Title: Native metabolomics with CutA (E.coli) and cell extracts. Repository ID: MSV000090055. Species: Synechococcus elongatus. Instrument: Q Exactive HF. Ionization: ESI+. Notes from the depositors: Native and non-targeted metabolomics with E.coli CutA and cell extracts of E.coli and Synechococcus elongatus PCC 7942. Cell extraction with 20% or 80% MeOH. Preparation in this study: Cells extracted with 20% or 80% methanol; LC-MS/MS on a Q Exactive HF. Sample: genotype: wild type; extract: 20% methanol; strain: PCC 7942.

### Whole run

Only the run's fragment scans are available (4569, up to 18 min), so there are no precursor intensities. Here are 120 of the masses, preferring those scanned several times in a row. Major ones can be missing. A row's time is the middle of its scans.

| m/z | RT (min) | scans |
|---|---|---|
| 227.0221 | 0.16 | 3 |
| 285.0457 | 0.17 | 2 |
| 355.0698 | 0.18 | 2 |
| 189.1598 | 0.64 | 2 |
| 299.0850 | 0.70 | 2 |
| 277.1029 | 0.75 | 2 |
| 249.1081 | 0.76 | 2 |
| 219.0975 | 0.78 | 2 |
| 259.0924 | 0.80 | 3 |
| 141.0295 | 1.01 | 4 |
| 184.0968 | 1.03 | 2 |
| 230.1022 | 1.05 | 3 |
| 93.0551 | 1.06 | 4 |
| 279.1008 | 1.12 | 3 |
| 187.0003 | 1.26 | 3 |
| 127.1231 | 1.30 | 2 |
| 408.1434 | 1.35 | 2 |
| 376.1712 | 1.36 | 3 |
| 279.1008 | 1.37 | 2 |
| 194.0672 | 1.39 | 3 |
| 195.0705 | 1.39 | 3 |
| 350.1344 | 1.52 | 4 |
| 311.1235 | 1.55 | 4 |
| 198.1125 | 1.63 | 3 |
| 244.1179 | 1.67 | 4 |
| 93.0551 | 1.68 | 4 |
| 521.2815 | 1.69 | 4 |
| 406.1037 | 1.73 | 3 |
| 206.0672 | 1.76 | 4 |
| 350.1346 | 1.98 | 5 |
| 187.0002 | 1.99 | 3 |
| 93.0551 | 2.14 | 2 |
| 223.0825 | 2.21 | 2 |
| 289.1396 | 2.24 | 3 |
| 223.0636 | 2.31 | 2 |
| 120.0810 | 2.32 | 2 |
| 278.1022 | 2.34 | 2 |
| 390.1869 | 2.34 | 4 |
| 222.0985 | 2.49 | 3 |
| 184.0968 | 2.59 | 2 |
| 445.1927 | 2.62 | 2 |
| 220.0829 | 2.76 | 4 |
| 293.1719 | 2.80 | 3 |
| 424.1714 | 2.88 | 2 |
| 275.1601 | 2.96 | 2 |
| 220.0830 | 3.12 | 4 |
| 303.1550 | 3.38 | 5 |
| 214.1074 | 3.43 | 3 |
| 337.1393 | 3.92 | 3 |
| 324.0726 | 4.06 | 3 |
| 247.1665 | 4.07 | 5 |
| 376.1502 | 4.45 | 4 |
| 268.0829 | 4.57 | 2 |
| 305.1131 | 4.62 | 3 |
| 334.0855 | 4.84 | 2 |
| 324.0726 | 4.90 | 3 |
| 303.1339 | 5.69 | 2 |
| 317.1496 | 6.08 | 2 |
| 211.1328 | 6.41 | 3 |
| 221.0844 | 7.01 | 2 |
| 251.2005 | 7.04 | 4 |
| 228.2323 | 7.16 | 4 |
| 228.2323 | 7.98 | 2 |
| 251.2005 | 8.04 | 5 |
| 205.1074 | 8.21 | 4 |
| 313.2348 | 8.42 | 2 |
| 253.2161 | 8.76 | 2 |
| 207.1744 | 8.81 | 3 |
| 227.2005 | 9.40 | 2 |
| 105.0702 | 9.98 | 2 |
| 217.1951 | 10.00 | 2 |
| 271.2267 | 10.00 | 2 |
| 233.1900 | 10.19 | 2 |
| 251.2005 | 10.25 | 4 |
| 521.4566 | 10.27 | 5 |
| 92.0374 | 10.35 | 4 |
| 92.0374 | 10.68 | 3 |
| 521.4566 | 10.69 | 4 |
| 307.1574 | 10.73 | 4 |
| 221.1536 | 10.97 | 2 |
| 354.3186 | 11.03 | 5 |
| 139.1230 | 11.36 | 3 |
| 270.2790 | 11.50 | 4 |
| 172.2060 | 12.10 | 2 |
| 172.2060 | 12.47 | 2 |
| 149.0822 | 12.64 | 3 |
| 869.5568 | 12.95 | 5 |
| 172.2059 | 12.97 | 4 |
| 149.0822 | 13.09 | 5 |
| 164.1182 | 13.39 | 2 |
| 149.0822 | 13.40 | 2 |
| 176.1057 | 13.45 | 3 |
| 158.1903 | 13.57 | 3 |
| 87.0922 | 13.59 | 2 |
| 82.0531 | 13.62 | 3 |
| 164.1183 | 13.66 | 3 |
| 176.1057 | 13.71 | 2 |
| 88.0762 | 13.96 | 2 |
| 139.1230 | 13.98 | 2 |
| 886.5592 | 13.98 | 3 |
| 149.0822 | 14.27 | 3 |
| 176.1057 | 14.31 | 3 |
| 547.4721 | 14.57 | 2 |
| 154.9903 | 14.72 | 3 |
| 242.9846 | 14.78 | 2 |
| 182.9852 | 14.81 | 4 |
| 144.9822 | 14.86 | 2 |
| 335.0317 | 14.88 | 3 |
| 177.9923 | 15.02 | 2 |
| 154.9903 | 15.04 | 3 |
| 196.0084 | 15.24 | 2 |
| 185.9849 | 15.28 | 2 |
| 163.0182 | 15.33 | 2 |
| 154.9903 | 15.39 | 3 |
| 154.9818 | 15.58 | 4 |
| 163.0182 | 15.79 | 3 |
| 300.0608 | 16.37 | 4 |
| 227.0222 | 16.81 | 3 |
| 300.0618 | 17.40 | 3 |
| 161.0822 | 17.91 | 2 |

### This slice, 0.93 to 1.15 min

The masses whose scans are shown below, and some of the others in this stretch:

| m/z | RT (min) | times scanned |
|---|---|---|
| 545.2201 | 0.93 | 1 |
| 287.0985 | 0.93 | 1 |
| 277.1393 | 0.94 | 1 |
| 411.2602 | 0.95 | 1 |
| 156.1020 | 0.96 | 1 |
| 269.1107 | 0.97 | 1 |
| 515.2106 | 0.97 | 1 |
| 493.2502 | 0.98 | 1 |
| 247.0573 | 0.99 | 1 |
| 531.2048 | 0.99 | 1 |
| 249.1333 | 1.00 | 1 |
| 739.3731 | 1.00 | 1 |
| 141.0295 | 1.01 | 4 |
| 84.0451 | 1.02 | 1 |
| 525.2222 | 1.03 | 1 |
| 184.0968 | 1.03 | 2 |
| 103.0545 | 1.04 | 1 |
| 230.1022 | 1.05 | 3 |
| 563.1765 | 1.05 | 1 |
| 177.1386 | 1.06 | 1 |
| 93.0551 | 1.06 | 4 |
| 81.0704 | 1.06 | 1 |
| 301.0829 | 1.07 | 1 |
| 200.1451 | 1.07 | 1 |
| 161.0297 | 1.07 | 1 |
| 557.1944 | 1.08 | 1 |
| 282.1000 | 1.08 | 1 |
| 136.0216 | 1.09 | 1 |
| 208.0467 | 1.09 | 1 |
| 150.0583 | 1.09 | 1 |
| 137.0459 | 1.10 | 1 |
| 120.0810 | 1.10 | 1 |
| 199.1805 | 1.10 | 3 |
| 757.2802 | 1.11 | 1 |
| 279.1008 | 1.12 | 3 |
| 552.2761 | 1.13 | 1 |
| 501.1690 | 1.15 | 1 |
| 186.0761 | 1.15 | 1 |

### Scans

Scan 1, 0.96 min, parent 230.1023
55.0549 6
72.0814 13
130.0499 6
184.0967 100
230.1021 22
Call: Assigned product ions: 184.0967 C9H14NO3+, 130.0499 C5H8NO3+, 72.0814 C4H10N+, 55.0549 C4H7+. The ion is C10H16NO5+. Confidence 1.00. Class: Carboxylic acids and derivatives.

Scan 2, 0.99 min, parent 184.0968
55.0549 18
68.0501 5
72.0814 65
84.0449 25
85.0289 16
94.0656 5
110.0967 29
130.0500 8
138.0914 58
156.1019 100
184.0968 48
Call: Assigned ions: 156.1019 C8H14NO2+, 138.0914 C8H12NO+, 110.0967 C7H12N+, 72.0814 C4H10N+. The ion is C9H14NO3+. May be an in-source fragment. Confidence 1.00.

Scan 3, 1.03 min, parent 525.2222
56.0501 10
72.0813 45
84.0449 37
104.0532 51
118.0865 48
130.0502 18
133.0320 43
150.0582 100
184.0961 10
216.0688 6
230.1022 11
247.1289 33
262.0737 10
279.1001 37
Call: Low-mass fragments fit 130.0502 C5H8NO3+, 118.0865 C5H12NO2+, 84.0449 C4H6NO+, 72.0813 C4H10N+.

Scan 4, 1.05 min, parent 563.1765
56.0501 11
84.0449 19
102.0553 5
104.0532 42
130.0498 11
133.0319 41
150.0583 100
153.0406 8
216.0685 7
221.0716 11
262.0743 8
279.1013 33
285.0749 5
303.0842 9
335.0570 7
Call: Low-mass fragments fit 130.0498 C5H8NO3+, 84.0449 C4H6NO+.

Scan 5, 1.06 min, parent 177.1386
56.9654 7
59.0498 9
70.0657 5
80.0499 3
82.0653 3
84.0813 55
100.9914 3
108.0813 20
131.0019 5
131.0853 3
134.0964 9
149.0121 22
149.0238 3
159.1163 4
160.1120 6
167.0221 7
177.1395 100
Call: Fragment formulas: 160.1120 C11H14N+, 134.0964 C9H12N+, 108.0813 C7H10N+, 84.0813 C5H10N+. The ion is C11H17N2+. Confidence 1.00.

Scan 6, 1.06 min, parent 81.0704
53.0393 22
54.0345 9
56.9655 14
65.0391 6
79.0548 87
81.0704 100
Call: Neutral losses: C2H4 to 53.0393. Low-mass fragments fit 79.0548 C6H7+, 65.0391 C5H5+.

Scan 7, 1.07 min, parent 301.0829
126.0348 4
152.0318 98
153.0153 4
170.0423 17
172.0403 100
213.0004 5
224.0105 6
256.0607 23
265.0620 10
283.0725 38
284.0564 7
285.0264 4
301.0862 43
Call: Neutral losses: H2O to 283.0725, 2 H2O to 265.0620, CH3NO to 256.0607, C5H7NO3 to 172.0403. Peaks explained: 284.0564 C10H15NNaO5S+, 283.0725 C10H16N2NaO4S+, 172.0403 C5H11NNaO2S+, 170.0423 C5H9NNaO4+, 153.0153 C5H6NaO4+, 152.0318 C5H7NNaO3+. Tentatively gamma-Glutamylmethionine, CSCCC(NC(=O)CCC(N)C(=O)O)C(=O)O (C10H18N2O5S, [M+Na]+). Confidence 0.63.
Ranked candidates for C10H18N2O5S [M+Na]+: gamma-Glutamylmethionine, CSCCC(NC(=O)CCC(N)C(=O)O)C(=O)O: 63% | none of these: 37%

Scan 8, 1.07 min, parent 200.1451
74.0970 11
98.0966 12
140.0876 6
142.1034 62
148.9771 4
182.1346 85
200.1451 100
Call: [M+H]+, C9H18BNO3, CC1CN2CC(C)OB(O1)OC(C)C2, Triisopropanolamine borate [level 2]

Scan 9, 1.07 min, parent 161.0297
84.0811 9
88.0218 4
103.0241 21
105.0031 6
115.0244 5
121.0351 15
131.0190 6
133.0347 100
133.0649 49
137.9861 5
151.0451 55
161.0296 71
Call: Probably not a sample metabolite as such: magnesium adduct ion, MgC4H9O5+. A better scan would help confirm this. Confidence 0.92.

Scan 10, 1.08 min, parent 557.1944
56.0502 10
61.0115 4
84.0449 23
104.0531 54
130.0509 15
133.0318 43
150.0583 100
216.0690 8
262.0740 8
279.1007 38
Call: Elutes with scan 7, and the two masses fit one molecule, C10H18N2O5S, as [M+Na]+ there and [2M+H]+ here. Tentatively gamma-Glutamylmethionine, CSCCC(NC(=O)CCC(N)C(=O)O)C(=O)O (C10H18N2O5S, [2M+H]+). Confidence 0.53. Class: Carboxylic acids and derivatives. This ion alone may not settle the call.

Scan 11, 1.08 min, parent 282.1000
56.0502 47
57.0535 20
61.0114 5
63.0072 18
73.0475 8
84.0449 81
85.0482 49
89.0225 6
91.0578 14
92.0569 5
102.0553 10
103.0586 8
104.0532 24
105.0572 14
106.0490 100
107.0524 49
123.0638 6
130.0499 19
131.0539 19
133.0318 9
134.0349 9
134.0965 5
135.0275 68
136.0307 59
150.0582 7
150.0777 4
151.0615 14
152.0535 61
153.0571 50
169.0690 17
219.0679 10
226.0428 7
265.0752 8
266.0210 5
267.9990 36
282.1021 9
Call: Neutral losses: C5H7NO3 to 153.0571. Low-mass fragments fit 151.0615 C6H7N4O+, 134.0965 C9H12N+, 130.0499 C5H8NO3+, 102.0553 C4H8NO2+, 84.0449 C4H6NO+.

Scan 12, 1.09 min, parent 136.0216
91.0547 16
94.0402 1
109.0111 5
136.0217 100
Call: Neutral losses: HCN to 109.0111. The ion is C7H6NS+.

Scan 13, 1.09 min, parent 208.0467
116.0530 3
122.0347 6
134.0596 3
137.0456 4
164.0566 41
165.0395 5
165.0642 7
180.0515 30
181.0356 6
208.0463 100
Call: Peaks explained: 181.0356 C6H5N4O3+, 180.0515 C6H6N5O2+, 164.0566 C6H6N5O+, 122.0347 C5H4N3O+. C7H5N5O3, seen as [M+H]+. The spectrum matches Pterin-6-carboxylic acid, Nc1nc(=O)c2nc(C(=O)O)cnc2[nH]1 (MSI level 2).

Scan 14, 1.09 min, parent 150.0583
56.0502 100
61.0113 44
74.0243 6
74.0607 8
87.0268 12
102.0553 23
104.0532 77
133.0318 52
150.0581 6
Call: Peaks explained: 133.0318 C5H9O2S+, 104.0532 C4H10NS+, 56.0502 C3H6N+. [M+H]+, C5H11NO2S, CSCCC(N)C(=O)O, Methionine [level 2]

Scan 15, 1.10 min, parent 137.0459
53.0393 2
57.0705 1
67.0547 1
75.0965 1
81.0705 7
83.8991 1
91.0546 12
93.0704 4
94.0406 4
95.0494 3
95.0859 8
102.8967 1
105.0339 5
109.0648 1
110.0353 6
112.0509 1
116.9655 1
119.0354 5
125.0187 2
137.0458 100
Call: Neutral losses: H2O to 119.0354, HCN to 110.0353, HNCO to 94.0406. Fragment formulas: 119.0354 C5H3N4+, 110.0353 C4H4N3O+, 94.0406 C4H4N3+. Likely formula C5H4N4O ([M+H]+, ion C5H5N4O+).

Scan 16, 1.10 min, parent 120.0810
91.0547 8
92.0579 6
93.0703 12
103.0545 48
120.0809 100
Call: Peaks explained: 103.0545 C8H7+, 93.0703 C7H9+, 91.0547 C7H7+. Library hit: Phenylethanolamine; C8H11NO; [M+H-H2O]+; NCC(O)c1ccccc1.

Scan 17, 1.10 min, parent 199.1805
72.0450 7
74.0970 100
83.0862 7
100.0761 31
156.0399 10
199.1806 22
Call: Peaks explained: 100.0761 C5H10NO+, 83.0862 C6H11+, 74.0970 C4H12N+, 72.0450 C3H6NO+. Likely formula C11H22N2O ([M+H]+, ion C11H23N2O+). Confidence 0.95. Class: Organic carbonic acids and derivatives.
Ranked candidates for C11H22N2O [M+H]+: 3-cyclohexyl-1,1-diethylurea, CCN(CC)C(=O)NC1CCCCC1: 20% | none of these: 80%

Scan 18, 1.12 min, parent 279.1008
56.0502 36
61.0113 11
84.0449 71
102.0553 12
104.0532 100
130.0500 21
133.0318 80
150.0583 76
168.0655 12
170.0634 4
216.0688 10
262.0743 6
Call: Elutes with scan 7, and together they fit one molecule, C10H18N2O5S, as [M+Na]+ there and [M+H]+ here. Assigned product ions: 133.0318 C5H9O2S+, 104.0532 C4H10NS+. Neutral formula C10H18N2O5S ([M+H]+); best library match gamma-Glutamylmethionine, SMILES OC(CCC(N)C(=O)O)=NC(CCSC)C(=O)O. Regioisomers cannot be ruled out by MS2.

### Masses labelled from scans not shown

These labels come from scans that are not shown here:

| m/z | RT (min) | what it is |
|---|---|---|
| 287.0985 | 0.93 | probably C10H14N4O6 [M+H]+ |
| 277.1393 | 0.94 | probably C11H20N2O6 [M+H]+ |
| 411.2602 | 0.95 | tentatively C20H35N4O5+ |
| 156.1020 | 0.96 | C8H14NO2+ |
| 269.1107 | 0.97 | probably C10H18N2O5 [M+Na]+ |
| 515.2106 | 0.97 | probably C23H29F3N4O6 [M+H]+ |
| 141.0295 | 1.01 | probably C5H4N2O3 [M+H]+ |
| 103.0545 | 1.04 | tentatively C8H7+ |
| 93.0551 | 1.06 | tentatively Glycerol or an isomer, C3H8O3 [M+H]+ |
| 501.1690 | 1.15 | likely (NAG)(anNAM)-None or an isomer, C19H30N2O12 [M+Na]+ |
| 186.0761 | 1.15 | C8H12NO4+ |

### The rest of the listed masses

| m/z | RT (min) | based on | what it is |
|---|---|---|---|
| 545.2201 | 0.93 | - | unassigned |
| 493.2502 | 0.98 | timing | probably [2M+H]+ of the molecule that gives 269.1107 (C10H18N2O5) |
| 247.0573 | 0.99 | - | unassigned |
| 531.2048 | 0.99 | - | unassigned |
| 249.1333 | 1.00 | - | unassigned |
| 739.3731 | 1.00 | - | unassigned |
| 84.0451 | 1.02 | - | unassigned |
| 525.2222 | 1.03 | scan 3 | unassigned |
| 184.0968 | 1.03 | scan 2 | C9H14NO3+ |
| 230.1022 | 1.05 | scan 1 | C10H16NO5+ |
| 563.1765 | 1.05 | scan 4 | unassigned |
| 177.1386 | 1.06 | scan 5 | C11H17N2+ |
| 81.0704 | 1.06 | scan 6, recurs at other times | unassigned (perhaps background, or a peak's tail) |
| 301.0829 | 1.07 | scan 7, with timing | probably [M+Na]+ of the molecule that gives 279.1008 (putatively gamma-Glutamylmethionine) |
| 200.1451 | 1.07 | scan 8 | putatively Triisopropanolamine borate, C9H18BNO3 [M+H]+, usually a lab contaminant |
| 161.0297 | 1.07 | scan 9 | probably a magnesium adduct ion |
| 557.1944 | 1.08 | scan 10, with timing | probably [2M+H]+ of the molecule that gives 279.1008 (putatively gamma-Glutamylmethionine) |
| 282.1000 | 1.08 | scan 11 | unassigned |
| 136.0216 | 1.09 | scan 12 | probably C7H6NS+ |
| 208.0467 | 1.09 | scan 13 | putatively Pterin-6-carboxylic acid, C7H5N5O3 [M+H]+ |
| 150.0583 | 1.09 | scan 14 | putatively Methionine, C5H11NO2S [M+H]+ |
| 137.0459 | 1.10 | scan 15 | probably C5H4N4O [M+H]+ |
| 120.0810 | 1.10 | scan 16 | putatively Phenylethanolamine, C8H11NO [M+H-H2O]+ |
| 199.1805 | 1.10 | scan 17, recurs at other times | probably C11H22N2O [M+H]+ (perhaps background, or a peak's tail) |
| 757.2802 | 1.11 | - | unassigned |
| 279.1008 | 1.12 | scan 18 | putatively gamma-Glutamylmethionine, C10H18N2O5S [M+H]+ |
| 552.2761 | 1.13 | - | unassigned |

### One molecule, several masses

- At 0.97 min, 2 masses probably come from one molecule, C10H18N2O5: 269.1107 [M+Na]+ and 493.2502 [2M+H]+.
- At 1.12 min, 3 masses probably come from one molecule, putatively gamma-Glutamylmethionine (C10H18N2O5S): 279.1008 [M+H]+, 301.0829 [M+Na]+ and 557.1944 [2M+H]+.